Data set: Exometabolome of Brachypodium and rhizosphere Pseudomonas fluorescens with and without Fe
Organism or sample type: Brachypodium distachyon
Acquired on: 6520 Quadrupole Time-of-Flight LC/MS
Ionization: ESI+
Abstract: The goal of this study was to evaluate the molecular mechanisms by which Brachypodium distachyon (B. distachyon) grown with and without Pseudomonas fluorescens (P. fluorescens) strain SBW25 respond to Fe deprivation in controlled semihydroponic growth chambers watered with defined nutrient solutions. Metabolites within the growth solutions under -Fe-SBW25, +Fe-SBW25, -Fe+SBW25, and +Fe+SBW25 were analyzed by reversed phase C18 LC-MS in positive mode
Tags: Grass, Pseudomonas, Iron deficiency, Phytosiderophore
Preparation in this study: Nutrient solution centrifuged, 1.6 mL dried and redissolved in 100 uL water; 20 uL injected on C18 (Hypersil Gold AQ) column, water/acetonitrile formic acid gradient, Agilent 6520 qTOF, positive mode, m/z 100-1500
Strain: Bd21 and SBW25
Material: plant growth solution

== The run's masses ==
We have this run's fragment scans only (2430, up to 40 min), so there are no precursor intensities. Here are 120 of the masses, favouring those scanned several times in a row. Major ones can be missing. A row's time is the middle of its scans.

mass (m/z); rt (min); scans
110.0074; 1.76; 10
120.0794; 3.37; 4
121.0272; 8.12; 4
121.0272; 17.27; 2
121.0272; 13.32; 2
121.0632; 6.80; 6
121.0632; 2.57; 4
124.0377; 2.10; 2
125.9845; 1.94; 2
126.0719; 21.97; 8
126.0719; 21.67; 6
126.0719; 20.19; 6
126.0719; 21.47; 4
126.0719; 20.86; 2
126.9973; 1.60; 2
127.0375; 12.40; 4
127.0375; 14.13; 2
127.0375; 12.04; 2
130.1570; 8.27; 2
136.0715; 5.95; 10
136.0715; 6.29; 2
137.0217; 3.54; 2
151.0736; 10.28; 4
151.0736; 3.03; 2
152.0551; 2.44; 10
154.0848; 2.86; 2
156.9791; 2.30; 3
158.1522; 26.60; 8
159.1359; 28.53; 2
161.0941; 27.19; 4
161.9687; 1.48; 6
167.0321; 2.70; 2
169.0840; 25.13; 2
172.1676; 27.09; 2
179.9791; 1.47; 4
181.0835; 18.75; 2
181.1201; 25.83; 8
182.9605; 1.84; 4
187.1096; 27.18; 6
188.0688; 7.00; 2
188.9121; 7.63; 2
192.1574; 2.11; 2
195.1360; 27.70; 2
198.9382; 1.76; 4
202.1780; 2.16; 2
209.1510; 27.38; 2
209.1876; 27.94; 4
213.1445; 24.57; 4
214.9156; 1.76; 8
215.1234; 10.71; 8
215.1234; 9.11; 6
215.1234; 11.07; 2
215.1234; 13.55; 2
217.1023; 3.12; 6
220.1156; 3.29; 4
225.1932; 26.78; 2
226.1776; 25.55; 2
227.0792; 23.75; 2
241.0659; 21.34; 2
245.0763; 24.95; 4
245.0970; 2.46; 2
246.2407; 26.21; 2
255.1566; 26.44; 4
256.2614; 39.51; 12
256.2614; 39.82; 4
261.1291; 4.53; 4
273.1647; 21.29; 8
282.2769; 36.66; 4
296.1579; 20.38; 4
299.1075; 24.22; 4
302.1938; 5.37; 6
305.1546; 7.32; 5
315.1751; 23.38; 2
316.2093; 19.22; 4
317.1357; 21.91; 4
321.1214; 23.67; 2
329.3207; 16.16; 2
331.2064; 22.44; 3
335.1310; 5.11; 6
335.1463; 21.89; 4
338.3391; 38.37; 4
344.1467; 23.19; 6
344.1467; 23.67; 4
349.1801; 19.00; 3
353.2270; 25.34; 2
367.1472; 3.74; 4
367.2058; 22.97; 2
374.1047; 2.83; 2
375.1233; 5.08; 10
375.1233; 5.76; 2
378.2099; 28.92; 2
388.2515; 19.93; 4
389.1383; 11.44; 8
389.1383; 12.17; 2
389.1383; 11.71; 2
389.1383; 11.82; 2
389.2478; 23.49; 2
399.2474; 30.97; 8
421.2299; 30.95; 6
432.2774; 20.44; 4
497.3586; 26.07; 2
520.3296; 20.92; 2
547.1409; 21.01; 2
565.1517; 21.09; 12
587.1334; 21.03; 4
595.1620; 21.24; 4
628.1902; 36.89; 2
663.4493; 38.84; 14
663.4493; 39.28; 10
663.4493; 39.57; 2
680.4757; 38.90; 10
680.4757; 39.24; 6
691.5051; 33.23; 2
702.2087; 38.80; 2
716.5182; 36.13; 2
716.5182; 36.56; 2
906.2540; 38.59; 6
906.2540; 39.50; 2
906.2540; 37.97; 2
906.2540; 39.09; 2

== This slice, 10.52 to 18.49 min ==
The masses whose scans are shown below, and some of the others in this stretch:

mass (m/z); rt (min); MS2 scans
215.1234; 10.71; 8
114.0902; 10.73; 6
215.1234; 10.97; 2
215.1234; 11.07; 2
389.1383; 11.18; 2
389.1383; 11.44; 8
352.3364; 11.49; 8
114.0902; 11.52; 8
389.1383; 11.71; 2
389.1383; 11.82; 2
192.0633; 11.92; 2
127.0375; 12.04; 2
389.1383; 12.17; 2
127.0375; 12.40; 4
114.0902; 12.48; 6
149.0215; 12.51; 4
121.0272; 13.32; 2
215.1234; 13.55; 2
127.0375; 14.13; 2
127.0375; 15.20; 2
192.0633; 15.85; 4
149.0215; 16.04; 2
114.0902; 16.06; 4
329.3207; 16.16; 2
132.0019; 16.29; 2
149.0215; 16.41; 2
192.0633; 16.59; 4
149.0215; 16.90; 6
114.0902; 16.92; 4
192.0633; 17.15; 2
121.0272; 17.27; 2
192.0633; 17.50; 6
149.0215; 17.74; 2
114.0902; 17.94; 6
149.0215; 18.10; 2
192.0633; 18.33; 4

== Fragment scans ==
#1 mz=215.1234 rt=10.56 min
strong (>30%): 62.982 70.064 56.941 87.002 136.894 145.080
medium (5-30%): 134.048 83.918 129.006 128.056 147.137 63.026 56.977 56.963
Fragments with one fitting formula: 147.137 C8H19O2+, 70.064 C4H8N+.

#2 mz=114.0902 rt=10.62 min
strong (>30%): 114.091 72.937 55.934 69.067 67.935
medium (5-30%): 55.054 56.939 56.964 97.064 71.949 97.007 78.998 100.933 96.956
Neutral losses: NH3 to 97.064. The ion is C6H12NO+. A better scan would help confirm this. Some main peaks are unassigned, so the spectrum may be mixed.

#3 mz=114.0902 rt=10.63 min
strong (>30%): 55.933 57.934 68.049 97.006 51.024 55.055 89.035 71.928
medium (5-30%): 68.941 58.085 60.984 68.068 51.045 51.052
Neutral losses: C2H6O to 68.049. C6H12NO+; most likely C6H11NO as [M+H]+. No structure assigned. Some main peaks are unassigned, so the spectrum may be mixed.

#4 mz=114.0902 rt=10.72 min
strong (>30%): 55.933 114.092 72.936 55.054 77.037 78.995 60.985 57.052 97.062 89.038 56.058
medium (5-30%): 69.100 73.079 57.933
The ion is C6H12NO+. Some main peaks are unassigned, so the spectrum may be mixed.

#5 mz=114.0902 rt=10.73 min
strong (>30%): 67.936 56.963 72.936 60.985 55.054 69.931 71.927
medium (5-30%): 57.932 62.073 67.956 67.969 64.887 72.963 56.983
Best ion formula, uncertain: C6H12NO+. Some main peaks are unassigned, so the spectrum may be mixed.

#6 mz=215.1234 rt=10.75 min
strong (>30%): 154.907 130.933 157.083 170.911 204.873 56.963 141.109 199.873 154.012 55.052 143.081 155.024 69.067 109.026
Neutral losses: C6H10O4 to 69.067.

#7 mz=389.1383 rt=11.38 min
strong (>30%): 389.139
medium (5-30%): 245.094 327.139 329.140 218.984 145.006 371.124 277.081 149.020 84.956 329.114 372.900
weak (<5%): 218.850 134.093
Best ion formula, uncertain: C15H26NaO10+. A better scan would help confirm this.

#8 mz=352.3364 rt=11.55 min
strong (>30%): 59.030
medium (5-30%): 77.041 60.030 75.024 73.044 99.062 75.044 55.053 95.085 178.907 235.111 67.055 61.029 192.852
Fragments with one fitting formula: 95.085 C7H11+, 75.044 C3H7O2+, 55.053 C4H7+.

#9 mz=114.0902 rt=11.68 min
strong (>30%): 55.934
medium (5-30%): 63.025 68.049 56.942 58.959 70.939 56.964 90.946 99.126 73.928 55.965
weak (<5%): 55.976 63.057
Neutral losses: C2H6O to 68.049. Best ion formula, uncertain: C6H12NO+. Some main peaks are unassigned, so the spectrum may be mixed.

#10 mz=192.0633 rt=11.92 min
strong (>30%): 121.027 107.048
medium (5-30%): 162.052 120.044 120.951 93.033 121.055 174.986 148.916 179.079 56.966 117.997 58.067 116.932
Assigned product ions: 121.027 C7H5O2+, 120.044 C7H6NO+, 107.048 C7H7O+, 93.033 C6H5O+. Best ion formula, uncertain: C10H10NO3+. Estimated probability 0.59.

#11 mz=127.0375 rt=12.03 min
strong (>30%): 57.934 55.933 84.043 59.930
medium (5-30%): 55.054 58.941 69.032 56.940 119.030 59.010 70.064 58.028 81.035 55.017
Fragments with one fitting formula: 58.028 C2H4NO+, 55.054 C4H7+, 55.017 C3H3O+.

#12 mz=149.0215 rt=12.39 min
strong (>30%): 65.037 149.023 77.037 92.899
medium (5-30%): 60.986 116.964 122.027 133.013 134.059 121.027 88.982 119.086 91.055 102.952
Neutral losses: CO to 121.027. Best ion formula, uncertain: C8H5O3+. A better scan would help confirm this. Some main peaks are unassigned, so the spectrum may be mixed.

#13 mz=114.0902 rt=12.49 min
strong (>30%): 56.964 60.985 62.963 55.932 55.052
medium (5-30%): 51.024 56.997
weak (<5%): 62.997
Reads as inorganic or metal-containing ion. Estimated probability 0.80.

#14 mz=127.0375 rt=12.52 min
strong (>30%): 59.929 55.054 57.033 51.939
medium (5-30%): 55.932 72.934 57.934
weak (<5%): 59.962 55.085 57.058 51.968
Best ion formula, uncertain: C6H7O3+. A better scan would help confirm this. Some main peaks are unassigned, so the spectrum may be mixed.

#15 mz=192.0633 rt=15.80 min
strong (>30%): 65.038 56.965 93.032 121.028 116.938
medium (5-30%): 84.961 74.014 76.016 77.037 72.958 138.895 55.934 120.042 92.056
Best ion formula, uncertain: C10H10NO3+. A better scan would help confirm this. Estimated probability 0.83.

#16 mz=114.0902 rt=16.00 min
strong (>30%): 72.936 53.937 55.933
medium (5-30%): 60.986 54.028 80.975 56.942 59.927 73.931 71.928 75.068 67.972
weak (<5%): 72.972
Best ion formula, uncertain: C6H12NO+. Some main peaks are unassigned, so the spectrum may be mixed.

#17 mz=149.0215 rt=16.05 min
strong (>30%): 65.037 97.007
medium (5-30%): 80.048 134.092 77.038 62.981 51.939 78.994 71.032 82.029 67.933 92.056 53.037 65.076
The ion is C8H5O3+. A better scan would help confirm this. Some main peaks are unassigned, so the spectrum may be mixed.

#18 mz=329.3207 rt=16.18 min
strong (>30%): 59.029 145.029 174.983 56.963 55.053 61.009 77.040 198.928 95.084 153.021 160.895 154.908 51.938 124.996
Fragments with one fitting formula: 95.084 C7H11+, 55.053 C4H7+.

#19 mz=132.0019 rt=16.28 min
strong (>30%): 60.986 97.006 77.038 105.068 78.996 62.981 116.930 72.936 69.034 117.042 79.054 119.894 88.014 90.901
Reads as inorganic or metal-containing ion. A better scan would help confirm this. Estimated probability 0.78.

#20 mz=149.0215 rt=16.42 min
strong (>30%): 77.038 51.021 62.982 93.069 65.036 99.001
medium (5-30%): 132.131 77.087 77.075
Best ion formula, uncertain: C8H5O3+. A better scan would help confirm this. Some main peaks are unassigned, so the spectrum may be mixed.

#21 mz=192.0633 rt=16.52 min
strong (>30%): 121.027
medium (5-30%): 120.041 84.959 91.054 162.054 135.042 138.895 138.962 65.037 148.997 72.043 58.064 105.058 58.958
Neutral losses: CH2O to 162.054. Assigned ions: 162.054 C9H8NO2+, 121.027 C7H5O2+, 91.054 C7H7+. Best ion formula, uncertain: C10H10NO3+. Estimated probability 0.54.

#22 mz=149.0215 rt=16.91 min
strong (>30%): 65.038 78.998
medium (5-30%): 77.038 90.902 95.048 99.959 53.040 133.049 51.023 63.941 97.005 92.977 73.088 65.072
Best ion formula, uncertain: C8H5O3+. A better scan would help confirm this.

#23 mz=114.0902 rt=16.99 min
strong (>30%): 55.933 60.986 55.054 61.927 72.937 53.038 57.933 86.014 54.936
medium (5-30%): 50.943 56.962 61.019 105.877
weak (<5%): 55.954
The ion is C6H12NO+. A better scan would help confirm this. Some main peaks are unassigned, so the spectrum may be mixed.

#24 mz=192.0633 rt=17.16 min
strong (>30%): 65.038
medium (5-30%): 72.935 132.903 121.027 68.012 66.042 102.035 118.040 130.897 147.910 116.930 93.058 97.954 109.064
Best ion formula, uncertain: C10H10NO3+. A better scan would help confirm this. Estimated probability 0.70.

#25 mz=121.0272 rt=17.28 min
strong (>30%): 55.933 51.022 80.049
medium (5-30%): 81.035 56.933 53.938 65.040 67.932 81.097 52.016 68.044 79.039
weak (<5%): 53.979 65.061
Best ion formula, uncertain: C7H5O2+. A better scan would help confirm this. Some main peaks are unassigned, so the spectrum may be mixed.

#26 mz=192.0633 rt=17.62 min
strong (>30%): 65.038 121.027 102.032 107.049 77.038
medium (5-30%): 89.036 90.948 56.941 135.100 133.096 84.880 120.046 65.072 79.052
Best ion formula, uncertain: C10H10NO3+. A better scan would help confirm this. Estimated probability 0.80.

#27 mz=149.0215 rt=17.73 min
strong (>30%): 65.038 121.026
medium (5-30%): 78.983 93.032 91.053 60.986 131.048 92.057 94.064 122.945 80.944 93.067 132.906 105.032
Neutral losses: CO to 121.026, CO2 to 105.032. Best ion formula, uncertain: C8H5O3+. Some main peaks are unassigned, so the spectrum may be mixed.

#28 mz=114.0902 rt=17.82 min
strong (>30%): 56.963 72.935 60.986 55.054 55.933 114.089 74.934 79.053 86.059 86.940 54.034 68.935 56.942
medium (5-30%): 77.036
Neutral losses: C2H4 to 86.059, H2O + NH3 to 79.053. Assigned ions: 86.059 C4H8NO+, 79.053 C6H7+, 55.054 C4H7+, 54.034 C3H4N+. C6H12NO+; most likely C6H11NO as [M+H]+. No structure assigned. Some main peaks are unassigned, so the spectrum may be mixed.

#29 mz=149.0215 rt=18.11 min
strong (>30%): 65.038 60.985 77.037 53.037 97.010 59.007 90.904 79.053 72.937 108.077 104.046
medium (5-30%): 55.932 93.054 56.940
Best ion formula, uncertain: C8H5O3+. A better scan would help confirm this. Some main peaks are unassigned, so the spectrum may be mixed.

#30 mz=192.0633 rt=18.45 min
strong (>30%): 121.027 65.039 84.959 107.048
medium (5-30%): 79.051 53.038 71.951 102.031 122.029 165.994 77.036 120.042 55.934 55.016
Best ion formula, uncertain: C10H10NO3+. A better scan would help confirm this. Estimated probability 0.83.

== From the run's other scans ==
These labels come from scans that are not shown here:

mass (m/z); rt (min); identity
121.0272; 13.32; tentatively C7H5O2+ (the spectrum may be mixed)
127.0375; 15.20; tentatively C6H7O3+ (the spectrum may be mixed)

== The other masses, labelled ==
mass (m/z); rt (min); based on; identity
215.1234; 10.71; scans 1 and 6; unassigned
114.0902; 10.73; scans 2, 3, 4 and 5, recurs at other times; probably C6H11NO [M+H]+ (the spectrum may be mixed) (perhaps background, or a peak's tail)
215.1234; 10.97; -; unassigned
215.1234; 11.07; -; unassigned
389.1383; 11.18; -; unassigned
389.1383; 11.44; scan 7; tentatively C15H26NaO10+
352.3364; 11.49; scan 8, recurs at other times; unassigned (perhaps background, or a peak's tail)
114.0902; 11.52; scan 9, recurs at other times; tentatively C6H12NO+ (the spectrum may be mixed) (perhaps background, or a peak's tail)
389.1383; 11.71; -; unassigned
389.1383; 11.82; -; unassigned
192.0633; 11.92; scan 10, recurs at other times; tentatively C10H10NO3+ (perhaps background, or a peak's tail)
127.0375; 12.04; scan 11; unassigned
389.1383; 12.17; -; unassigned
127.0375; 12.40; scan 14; tentatively C6H7O3+ (the spectrum may be mixed)
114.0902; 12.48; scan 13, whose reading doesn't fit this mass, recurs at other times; unassigned (perhaps background, or a peak's tail)
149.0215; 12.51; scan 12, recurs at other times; tentatively C8H5O3+ (the spectrum may be mixed) (perhaps background, or a peak's tail)
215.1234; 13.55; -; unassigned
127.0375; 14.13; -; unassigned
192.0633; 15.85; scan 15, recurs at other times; tentatively C10H10NO3+ (perhaps background, or a peak's tail)
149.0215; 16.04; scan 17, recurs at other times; probably C8H5O3+ (the spectrum may be mixed) (perhaps background, or a peak's tail)
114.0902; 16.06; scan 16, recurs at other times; tentatively C6H12NO+ (the spectrum may be mixed) (perhaps background, or a peak's tail)
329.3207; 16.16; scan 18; unassigned
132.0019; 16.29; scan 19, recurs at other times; probably an inorganic or metal-containing ion (perhaps background, or a peak's tail)
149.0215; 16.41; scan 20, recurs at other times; tentatively C8H5O3+ (the spectrum may be mixed) (perhaps background, or a peak's tail)
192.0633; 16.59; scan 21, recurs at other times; tentatively C10H10NO3+ (perhaps background, or a peak's tail)
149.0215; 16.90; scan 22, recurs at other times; tentatively C8H5O3+ (perhaps background, or a peak's tail)
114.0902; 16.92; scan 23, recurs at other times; probably C6H12NO+ (the spectrum may be mixed) (perhaps background, or a peak's tail)
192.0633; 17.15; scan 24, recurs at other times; tentatively C10H10NO3+ (perhaps background, or a peak's tail)
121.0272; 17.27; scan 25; tentatively C7H5O2+ (the spectrum may be mixed)
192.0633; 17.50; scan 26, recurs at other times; tentatively C10H10NO3+ (perhaps background, or a peak's tail)
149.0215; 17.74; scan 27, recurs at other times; tentatively C8H5O3+ (the spectrum may be mixed) (perhaps background, or a peak's tail)
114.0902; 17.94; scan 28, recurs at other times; probably C6H11NO [M+H]+ (the spectrum may be mixed) (perhaps background, or a peak's tail)
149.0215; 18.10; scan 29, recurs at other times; tentatively C8H5O3+ (the spectrum may be mixed) (perhaps background, or a peak's tail)
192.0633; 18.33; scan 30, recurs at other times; tentatively C10H10NO3+ (perhaps background, or a peak's tail)